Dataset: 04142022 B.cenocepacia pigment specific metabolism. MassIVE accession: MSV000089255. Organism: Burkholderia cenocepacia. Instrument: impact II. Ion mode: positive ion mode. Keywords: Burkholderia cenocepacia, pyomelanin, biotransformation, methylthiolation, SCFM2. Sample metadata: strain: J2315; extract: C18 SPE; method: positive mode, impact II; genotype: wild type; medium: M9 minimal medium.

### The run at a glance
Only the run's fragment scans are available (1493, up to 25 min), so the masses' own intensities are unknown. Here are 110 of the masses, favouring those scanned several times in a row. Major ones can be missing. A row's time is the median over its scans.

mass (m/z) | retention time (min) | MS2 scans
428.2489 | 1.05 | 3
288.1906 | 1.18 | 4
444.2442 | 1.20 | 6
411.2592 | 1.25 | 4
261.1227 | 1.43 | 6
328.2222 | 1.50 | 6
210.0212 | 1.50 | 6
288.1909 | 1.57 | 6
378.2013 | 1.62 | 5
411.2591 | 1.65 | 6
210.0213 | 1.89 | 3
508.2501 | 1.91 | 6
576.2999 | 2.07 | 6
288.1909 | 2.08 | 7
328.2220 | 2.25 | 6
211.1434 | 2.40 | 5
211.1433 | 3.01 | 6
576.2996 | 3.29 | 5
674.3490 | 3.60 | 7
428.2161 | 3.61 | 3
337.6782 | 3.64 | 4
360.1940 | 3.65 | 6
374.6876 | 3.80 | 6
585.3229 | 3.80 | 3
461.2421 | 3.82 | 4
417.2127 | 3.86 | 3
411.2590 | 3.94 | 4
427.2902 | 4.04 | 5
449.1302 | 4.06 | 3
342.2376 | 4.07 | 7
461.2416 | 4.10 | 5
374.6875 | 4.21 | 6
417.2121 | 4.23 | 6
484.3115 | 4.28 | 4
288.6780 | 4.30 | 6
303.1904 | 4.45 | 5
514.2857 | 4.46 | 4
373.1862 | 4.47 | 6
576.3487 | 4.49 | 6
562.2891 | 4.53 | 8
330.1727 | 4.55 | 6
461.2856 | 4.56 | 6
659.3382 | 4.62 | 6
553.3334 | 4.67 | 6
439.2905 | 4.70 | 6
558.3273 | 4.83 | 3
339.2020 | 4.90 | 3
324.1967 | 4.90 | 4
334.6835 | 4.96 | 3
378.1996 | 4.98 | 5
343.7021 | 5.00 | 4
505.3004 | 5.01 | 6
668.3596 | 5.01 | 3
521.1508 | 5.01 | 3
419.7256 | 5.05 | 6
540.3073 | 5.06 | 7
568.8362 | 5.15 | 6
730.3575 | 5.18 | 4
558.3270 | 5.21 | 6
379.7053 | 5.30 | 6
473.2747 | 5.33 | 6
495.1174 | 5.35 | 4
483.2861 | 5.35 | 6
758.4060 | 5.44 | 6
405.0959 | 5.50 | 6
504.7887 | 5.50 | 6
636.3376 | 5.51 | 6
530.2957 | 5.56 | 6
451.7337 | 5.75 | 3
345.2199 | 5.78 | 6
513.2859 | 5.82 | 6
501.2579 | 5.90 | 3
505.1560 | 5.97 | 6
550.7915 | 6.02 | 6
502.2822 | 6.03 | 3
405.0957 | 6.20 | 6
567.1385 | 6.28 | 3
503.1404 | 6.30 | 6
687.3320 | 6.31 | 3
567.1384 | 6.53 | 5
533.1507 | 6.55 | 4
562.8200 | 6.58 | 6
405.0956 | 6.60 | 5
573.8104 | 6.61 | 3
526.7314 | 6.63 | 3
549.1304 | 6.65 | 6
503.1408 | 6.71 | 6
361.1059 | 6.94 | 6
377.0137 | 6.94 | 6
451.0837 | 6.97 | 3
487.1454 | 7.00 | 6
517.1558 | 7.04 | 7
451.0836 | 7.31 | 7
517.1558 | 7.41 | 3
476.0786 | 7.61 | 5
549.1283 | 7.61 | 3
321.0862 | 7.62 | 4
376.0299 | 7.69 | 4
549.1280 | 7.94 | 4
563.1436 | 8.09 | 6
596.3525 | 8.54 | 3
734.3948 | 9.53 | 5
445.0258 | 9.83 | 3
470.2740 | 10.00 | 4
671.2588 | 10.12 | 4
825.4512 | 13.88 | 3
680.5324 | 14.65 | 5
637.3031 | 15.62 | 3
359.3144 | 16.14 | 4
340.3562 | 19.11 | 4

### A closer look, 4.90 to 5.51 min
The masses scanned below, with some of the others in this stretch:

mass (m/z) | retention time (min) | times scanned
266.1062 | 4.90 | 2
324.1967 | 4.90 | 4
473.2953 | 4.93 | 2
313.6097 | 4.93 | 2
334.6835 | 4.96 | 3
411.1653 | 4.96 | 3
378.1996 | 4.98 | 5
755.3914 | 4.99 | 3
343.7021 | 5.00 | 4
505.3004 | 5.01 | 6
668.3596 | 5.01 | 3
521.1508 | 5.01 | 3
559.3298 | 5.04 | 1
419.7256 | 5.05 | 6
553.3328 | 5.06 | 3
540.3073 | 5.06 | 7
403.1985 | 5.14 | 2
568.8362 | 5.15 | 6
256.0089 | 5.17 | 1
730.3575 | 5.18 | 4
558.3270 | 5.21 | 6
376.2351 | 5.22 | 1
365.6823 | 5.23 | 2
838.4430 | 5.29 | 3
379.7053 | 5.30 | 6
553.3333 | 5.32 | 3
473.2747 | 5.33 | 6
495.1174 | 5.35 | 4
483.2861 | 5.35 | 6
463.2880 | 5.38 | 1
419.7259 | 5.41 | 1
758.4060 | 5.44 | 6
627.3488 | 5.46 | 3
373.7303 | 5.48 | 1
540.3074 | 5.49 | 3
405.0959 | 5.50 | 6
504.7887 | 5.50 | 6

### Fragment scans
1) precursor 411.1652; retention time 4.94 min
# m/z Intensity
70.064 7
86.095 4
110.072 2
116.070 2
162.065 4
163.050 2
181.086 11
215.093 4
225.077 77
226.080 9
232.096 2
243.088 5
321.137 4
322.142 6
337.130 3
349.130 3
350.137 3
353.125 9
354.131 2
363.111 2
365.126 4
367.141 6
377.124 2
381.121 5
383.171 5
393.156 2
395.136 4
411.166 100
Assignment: By mass alone: 86.095 C5H12N+, 70.064 C4H8N+.

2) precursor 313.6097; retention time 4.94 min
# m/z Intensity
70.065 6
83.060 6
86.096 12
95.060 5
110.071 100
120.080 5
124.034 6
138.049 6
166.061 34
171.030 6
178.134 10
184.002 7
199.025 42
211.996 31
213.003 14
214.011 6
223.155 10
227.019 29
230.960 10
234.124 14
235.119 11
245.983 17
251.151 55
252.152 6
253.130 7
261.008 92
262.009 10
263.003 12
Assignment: By mass alone: 110.071 C5H8N3+, 95.060 C5H7N2+, 86.096 C5H12N+, 83.060 C4H7N2+, 70.065 C4H8N+.

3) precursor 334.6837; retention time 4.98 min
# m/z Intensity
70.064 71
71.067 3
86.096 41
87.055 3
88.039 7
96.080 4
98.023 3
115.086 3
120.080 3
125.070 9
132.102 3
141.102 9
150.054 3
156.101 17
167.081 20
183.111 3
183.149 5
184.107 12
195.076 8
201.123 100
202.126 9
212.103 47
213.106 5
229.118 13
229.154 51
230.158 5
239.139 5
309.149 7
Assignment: By mass alone: 125.070 C6H9N2O+, 88.039 C3H6NO2+, 86.096 C5H12N+, 70.064 C4H8N+.

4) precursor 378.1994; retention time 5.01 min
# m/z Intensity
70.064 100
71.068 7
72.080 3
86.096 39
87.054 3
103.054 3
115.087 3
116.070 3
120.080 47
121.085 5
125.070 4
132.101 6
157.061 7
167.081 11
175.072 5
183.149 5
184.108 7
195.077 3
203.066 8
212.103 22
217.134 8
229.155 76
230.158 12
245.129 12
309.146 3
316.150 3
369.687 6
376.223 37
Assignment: By mass alone: 157.061 C6H9N2O3+, 132.101 C6H14NO2+, 120.080 C8H10N+, 86.096 C5H12N+, 70.064 C4H8N+.

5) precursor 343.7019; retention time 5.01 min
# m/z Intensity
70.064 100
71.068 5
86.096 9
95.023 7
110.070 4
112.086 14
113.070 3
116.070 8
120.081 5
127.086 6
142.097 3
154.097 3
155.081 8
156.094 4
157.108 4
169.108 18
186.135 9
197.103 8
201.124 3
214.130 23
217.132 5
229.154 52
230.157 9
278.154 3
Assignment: By mass alone: 127.086 C6H11N2O+, 116.070 C5H10NO2+, 112.086 C5H10N3+, 95.023 C4H3N2O+, 86.096 C5H12N+, 70.064 C4H8N+.

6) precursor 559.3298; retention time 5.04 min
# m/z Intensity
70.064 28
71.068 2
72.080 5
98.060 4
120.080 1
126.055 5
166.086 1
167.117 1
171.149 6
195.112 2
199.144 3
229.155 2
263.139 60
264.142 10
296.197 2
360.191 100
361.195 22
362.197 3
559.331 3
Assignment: [M+H]+ of C29H43N5O6; probably CC(C)C(N)C(=O)NC(C(=O)N1CCCC1C(=O)N1CCCC1C(=O)NC(Cc1ccccc1)C(=O)O)C(C)C or a near isomer. Class: Polypeptides. What was isolated is the M+1 isotope of that ion.

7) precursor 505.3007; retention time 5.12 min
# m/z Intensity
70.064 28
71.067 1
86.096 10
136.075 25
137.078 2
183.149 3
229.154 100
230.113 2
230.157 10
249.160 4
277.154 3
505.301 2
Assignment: [M+H]+ of C26H40N4O6; a weak lead is CCC(C)C(NC(=O)C1CCCN1C(=O)C(NC(=O)C(N)Cc1ccc(O)cc1)C(C)CC)C(=O)O or something close to it.
Peaks: 505.301 = C26H41N4O6+ precursor; 249.160 = C14H21N2O2+; 229.154 = C11H21N2O3+; 136.075 = C8H10NO+; 86.096 = C5H12N+; 70.064 = C4H8N+

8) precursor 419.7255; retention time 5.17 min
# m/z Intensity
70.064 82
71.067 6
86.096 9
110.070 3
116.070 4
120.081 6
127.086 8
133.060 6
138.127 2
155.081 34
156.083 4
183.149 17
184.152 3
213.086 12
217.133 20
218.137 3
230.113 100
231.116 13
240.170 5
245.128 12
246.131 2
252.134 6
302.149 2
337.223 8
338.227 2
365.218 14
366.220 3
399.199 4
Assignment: By mass alone: 155.081 C7H11N2O2+, 120.081 C8H10N+, 86.096 C5H12N+, 70.064 C4H8N+.

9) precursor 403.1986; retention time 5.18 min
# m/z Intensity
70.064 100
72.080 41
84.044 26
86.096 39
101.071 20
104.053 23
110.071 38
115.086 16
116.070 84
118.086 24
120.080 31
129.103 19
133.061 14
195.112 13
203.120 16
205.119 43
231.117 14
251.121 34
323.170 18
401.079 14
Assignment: By mass alone: 120.080 C8H10N+, 118.086 C5H12NO2+, 116.070 C5H10NO2+, 115.086 C5H11N2O+, 110.071 C5H8N3+, 101.071 C4H9N2O+, 86.096 C5H12N+, 84.044 C4H6NO+, 72.080 C4H10N+, 70.064 C4H8N+.

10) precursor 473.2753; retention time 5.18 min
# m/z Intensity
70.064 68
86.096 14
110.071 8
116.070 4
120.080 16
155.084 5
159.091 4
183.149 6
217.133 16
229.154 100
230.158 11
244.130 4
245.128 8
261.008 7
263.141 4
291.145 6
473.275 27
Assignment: C25H37N4O5+; most likely C25H36N4O5 as [M+H]+. No structure assigned. Class: Polypeptides.
Chance of each structure for C25H36N4O5 [M+H]+: CCC(C)C(NC(=O)C1CCCN1C(=O)C(Cc1ccccc1)NC(=O)C1CCCN1)C(=O)O (in silico) 16%; CC(C)CC(NC(=O)C1CCCN1C(=O)C(Cc1ccccc1)NC(=O)C1CCCN1)C(=O)O (in silico) 5%; something else 79%
Peaks: 473.275 = C25H37N4O5+ precursor; 245.128 = C14H17N2O2+; 229.154 = C11H21N2O3+; 217.133 = C13H17N2O+; 183.149 = C10H19N2O+; 155.084 = C12H11+; 120.080 = C8H10N+; 110.071 = C5H8N3+; 86.096 = C5H12N+; 70.064 = C4H8N+

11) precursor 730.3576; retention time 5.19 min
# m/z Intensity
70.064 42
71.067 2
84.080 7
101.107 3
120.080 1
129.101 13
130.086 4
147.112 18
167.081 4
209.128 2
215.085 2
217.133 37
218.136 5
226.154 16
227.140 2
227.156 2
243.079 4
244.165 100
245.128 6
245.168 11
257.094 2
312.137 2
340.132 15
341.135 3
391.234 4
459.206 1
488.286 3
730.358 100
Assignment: C35H52N7O8S+; most likely C35H51N7O8S as [M+H]+. No structure assigned. Class: Carboxylic acids and derivatives.
Peaks: 730.358 = C35H52N7O8S+ precursor; 245.128 = C14H17N2O2+; 244.165 = C11H22N3O3+; 226.154 = C11H20N3O2+; 217.133 = C13H17N2O+; 167.081 = C8H11N2O2+; 147.112 = C6H15N2O2+; 130.086 = C6H12NO2+; 129.101 = C6H13N2O+; 84.080 = C5H10N+; 70.064 = C4H8N+

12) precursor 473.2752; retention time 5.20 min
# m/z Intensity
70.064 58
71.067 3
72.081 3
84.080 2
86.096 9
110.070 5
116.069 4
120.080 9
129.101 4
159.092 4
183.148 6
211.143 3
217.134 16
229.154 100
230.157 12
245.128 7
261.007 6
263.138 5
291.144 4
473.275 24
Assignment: C25H37N4O5+; most likely C25H36N4O5 as [M+H]+. No structure assigned. Class: Polypeptides.
Chance of each structure for C25H36N4O5 [M+H]+: CCC(C)C(NC(=O)C1CCCN1C(=O)C(Cc1ccccc1)NC(=O)C1CCCN1)C(=O)O (in silico) 16%; CC(C)CC(NC(=O)C1CCCN1C(=O)C(Cc1ccccc1)NC(=O)C1CCCN1)C(=O)O (in silico) 5%; something else 79%
Peaks: 473.275 = C25H37N4O5+ precursor; 263.138 = C14H19N2O3+; 245.128 = C14H17N2O2+; 229.154 = C11H21N2O3+; 183.148 = C10H19N2O+; 120.080 = C8H10N+; 116.069 = C5H10NO2+; 86.096 = C5H12N+; 70.064 = C4H8N+

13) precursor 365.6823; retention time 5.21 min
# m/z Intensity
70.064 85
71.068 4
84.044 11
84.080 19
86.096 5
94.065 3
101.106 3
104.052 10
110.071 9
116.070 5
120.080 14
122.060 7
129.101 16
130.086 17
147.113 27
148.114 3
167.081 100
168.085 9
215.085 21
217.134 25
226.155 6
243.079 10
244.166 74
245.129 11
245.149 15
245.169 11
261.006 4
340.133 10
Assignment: By mass alone: 130.086 C6H12NO2+, 122.060 C7H8NO+, 120.080 C8H10N+, 84.080 C5H10N+, 84.044 C4H6NO+, 70.064 C4H8N+.

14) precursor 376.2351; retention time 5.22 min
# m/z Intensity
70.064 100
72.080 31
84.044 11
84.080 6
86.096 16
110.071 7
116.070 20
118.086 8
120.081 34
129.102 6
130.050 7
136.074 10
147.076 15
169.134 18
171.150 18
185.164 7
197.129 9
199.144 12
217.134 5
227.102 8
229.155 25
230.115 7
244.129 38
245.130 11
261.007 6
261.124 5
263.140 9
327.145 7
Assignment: By mass alone: 147.076 C5H11N2O3+, 129.102 C6H13N2O+, 120.081 C8H10N+, 118.086 C5H12NO2+, 116.070 C5H10NO2+, 86.096 C5H12N+, 84.080 C5H10N+, 84.044 C4H6NO+, 72.080 C4H10N+, 70.064 C4H8N+.

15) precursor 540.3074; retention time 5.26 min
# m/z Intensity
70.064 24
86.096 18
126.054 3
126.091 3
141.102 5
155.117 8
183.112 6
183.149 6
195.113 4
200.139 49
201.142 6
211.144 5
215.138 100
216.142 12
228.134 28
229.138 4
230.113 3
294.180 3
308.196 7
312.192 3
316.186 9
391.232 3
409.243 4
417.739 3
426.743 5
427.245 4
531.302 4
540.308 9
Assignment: By mass alone: 155.117 C8H15N2O+, 86.096 C5H12N+.

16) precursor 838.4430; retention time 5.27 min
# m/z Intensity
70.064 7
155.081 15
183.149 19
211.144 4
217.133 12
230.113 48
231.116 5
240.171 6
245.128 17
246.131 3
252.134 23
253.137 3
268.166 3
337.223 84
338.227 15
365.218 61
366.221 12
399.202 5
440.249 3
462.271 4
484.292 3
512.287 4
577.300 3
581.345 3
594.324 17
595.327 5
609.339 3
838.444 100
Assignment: C41H60N9O10+; most likely C41H59N9O10 as [M+H]+. No structure assigned. Class: Peptidomimetics.
Chance of each structure for C41H59N9O10 [M+H]+: CCC(C)C(NC(=O)C1CCCN1C(=O)CNC(=O)C1CCCN1C(=O)C(Cc1ccccc1)NC(=O)C1CCCN1)C(=O)N1CCCC1C(=O)NC(CC(N)=O)C(=O)O 43%; CC(C)CC(NC(=O)C1CCCN1C(=O)CNC(=O)C1CCCN1C(=O)C(Cc1ccccc1)NC(=O)C1CCCN1)C(=O)N1CCCC1C(=O)NC(CC(N)=O)C(=O)O (in silico) 3%; something else 54%
Peaks: 838.444 = C41H60N9O10+ precursor; 252.134 = C12H18N3O3+; 245.128 = C14H17N2O2+; 217.133 = C13H17N2O+; 211.144 = C11H19N2O2+; 183.149 = C10H19N2O+; 155.081 = C7H11N2O2+; 70.064 = C4H8N+

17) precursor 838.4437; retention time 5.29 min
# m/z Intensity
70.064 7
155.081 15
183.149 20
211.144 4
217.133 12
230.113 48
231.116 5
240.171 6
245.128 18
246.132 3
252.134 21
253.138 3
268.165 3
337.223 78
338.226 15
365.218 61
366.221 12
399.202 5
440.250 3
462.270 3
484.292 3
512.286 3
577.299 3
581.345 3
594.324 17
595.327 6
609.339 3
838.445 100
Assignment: C41H60N9O10+; most likely C41H59N9O10 as [M+H]+. No structure assigned. Class: Peptidomimetics.
Chance of each structure for C41H59N9O10 [M+H]+: CCC(C)C(NC(=O)C1CCCN1C(=O)CNC(=O)C1CCCN1C(=O)C(Cc1ccccc1)NC(=O)C1CCCN1)C(=O)N1CCCC1C(=O)NC(CC(N)=O)C(=O)O 43%; CC(C)CC(NC(=O)C1CCCN1C(=O)CNC(=O)C1CCCN1C(=O)C(Cc1ccccc1)NC(=O)C1CCCN1)C(=O)N1CCCC1C(=O)NC(CC(N)=O)C(=O)O (in silico) 3%; something else 54%
Peaks: 838.445 = C41H60N9O10+ precursor; 245.128 = C14H17N2O2+; 240.171 = C12H22N3O2+; 217.133 = C13H17N2O+; 211.144 = C11H19N2O2+; 183.149 = C10H19N2O+; 155.081 = C7H11N2O2+; 70.064 = C4H8N+

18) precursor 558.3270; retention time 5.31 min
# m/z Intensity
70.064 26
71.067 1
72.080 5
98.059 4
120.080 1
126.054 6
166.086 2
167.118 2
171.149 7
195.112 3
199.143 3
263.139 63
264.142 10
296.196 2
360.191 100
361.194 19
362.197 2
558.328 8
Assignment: [M+H]+ of C29H43N5O6; probably CC(C)C(N)C(=O)NC(C(=O)N1CCCC1C(=O)N1CCCC1C(=O)NC(Cc1ccccc1)C(=O)O)C(C)C or a near isomer. Class: Polypeptides.
Peaks: 558.328 = C29H44N5O6+ precursor; 360.191 = C19H26N3O4+; 263.139 = C14H19N2O3+; 171.149 = C9H19N2O+; 126.054 = C6H8NO2+; 72.080 = C4H10N+; 70.064 = C4H8N+

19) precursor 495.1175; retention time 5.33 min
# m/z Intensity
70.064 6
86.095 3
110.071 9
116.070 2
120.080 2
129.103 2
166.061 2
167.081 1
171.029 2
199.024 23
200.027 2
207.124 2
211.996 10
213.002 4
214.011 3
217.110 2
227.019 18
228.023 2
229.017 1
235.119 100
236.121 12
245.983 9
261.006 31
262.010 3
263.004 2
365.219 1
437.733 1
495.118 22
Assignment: By mass alone: 110.071 C5H8N3+, 70.064 C4H8N+.

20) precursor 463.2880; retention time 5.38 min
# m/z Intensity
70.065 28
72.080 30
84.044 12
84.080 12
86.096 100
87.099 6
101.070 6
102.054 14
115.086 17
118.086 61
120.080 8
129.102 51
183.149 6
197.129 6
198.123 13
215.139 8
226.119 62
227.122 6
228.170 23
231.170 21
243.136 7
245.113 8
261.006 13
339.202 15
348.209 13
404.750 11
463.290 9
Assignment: Best ion formula, uncertain: C22H40N4NaO5+. Another ion of the same compound would help confirm this.
Peaks: 463.290 = C22H40N4NaO5+ precursor; 245.113 = C10H17N2O5+; 243.136 = C16H19O2+; 231.170 = C11H23N2O3+; 226.119 = C13H17NNaO+; 215.139 = C13H20NaO+; 198.123 = C9H16N3O2+; 183.149 = C10H19N2O+; 129.102 = C6H13N2O+; 120.080 = C8H10N+; 118.086 = C5H12NO2+; 115.086 = C5H11N2O+; 102.054 = C4H8NO2+; 101.070 = C4H9N2O+; 86.096 = C5H12N+; 84.080 = C5H10N+; 84.044 = C4H6NO+; 72.080 = C4H10N+; 70.065 = C4H8N+

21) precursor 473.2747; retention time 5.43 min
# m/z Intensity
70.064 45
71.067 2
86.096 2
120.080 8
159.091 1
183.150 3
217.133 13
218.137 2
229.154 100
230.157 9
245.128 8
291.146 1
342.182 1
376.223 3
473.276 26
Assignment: Composition C25H37N4O5+; not identified further. Class: Polypeptides.
Peaks: 473.276 = C25H37N4O5+ precursor; 245.128 = C14H17N2O2+; 229.154 = C11H21N2O3+; 217.133 = C13H17N2O+; 120.080 = C8H10N+; 70.064 = C4H8N+

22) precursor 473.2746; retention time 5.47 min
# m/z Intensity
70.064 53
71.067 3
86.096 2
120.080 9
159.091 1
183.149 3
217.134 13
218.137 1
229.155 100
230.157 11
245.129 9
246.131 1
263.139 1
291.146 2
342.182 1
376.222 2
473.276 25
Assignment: Composition C25H37N4O5+; not identified further. Class: Polypeptides.
Peaks: 473.276 = C25H37N4O5+ precursor; 229.155 = C11H21N2O3+; 120.080 = C8H10N+; 70.064 = C4H8N+

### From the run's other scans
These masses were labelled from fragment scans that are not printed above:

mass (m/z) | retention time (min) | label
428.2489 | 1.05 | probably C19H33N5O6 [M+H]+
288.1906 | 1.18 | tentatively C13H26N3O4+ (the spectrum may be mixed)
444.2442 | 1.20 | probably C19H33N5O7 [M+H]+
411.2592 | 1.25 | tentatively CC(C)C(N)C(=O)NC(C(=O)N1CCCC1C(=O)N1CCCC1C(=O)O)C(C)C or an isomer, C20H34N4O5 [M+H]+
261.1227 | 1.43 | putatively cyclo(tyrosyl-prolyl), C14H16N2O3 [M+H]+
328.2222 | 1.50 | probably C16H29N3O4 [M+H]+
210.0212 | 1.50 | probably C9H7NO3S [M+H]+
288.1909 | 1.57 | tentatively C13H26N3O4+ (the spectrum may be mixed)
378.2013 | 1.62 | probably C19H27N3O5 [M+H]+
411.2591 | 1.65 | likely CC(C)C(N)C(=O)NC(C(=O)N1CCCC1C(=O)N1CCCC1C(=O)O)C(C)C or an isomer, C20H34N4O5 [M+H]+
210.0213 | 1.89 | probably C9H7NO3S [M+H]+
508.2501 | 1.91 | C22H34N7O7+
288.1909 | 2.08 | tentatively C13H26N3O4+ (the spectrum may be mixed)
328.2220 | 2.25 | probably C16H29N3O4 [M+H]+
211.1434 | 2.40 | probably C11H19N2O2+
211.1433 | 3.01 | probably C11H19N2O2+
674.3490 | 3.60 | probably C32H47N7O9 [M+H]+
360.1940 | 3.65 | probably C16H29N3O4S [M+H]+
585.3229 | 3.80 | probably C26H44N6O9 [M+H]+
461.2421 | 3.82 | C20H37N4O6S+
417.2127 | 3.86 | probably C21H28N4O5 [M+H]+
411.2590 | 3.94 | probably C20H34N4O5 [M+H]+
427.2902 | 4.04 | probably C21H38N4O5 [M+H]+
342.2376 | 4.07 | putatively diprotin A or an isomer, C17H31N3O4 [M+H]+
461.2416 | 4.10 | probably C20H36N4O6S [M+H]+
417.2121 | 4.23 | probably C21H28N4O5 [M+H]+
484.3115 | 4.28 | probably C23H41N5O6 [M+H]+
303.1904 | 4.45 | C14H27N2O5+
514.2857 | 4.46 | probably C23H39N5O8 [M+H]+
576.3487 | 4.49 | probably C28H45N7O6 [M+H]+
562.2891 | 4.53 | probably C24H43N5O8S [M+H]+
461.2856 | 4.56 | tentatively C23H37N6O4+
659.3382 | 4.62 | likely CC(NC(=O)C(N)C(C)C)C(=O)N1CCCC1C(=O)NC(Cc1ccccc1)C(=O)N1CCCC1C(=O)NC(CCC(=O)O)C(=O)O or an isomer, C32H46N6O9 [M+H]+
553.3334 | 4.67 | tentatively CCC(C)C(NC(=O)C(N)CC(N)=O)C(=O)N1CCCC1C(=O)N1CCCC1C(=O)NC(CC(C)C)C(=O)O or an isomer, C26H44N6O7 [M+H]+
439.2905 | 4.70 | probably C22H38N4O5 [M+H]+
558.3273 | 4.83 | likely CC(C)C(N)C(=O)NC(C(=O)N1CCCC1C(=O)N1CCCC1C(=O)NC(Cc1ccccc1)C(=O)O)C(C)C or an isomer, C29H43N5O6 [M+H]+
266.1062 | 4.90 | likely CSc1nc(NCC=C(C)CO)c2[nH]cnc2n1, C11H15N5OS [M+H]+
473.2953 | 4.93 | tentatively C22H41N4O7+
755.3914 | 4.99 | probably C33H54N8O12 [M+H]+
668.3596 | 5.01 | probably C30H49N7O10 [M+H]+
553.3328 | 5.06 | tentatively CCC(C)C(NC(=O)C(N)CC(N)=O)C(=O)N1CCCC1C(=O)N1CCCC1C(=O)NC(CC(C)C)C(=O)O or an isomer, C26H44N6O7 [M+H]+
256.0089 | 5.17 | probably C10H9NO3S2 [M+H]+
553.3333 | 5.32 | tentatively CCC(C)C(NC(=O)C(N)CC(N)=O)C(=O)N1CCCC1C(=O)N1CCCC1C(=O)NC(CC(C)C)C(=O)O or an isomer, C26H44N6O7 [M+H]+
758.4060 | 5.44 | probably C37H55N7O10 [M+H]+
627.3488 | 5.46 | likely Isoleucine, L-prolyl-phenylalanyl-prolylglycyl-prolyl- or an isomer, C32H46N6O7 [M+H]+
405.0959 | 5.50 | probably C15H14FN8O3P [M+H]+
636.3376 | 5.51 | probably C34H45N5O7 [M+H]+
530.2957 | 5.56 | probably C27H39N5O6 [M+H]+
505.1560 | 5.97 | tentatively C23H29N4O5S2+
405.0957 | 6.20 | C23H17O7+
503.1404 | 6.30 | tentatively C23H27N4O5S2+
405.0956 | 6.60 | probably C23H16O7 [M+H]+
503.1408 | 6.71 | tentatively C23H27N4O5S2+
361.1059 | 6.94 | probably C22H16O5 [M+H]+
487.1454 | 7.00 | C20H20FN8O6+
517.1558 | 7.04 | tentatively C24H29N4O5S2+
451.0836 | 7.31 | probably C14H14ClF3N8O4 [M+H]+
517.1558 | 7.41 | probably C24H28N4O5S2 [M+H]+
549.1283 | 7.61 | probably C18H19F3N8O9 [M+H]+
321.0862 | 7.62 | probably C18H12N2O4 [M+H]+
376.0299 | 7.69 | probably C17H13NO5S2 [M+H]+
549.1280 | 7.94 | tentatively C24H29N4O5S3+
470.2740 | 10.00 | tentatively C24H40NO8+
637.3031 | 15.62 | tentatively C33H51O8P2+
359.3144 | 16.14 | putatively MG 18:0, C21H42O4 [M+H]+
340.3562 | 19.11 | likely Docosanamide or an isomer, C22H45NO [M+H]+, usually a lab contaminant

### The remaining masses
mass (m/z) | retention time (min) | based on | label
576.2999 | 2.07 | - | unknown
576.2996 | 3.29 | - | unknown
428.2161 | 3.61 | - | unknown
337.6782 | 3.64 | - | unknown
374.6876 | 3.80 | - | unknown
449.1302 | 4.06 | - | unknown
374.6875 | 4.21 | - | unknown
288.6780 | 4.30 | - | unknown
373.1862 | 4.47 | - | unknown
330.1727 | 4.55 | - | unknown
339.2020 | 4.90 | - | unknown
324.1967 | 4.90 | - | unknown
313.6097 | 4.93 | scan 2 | unknown
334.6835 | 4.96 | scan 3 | unknown
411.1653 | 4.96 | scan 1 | unknown
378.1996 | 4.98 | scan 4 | unknown
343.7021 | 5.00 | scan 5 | unknown
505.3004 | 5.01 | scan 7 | tentatively CCC(C)C(NC(=O)C1CCCN1C(=O)C(NC(=O)C(N)Cc1ccc(O)cc1)C(C)CC)C(=O)O or an isomer, C26H40N4O6 [M+H]+
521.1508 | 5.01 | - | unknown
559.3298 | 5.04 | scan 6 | perhaps an isotope peak of C29H44N5O6+
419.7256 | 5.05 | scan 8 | unknown
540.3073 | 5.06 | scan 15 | unknown
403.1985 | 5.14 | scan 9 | unknown
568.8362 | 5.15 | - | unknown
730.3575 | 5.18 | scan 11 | probably C35H51N7O8S [M+H]+
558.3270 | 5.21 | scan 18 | likely CC(C)C(N)C(=O)NC(C(=O)N1CCCC1C(=O)N1CCCC1C(=O)NC(Cc1ccccc1)C(=O)O)C(C)C or an isomer, C29H43N5O6 [M+H]+
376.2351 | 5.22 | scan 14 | unknown
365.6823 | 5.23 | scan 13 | unknown
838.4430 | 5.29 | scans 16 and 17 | probably C41H59N9O10 [M+H]+
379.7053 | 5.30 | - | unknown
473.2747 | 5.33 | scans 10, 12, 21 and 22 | probably C25H36N4O5 [M+H]+
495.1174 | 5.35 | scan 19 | unknown
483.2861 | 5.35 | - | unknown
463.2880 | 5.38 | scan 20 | tentatively C22H40N4NaO5+
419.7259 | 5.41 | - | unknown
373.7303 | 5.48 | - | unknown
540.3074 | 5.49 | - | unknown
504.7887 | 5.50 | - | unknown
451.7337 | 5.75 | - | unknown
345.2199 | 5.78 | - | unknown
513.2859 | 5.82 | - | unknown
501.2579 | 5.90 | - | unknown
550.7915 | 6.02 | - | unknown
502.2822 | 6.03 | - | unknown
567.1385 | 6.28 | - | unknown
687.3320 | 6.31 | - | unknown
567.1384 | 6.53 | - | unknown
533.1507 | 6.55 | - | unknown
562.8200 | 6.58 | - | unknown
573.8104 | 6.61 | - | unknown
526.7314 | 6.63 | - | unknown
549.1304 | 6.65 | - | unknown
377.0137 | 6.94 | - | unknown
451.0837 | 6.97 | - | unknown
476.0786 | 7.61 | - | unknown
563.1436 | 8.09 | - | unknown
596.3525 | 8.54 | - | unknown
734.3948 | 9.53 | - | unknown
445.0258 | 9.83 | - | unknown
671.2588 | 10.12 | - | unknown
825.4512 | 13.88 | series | likely an ethoxylated polymer, one of a series 44.026 Da apart in neutral mass
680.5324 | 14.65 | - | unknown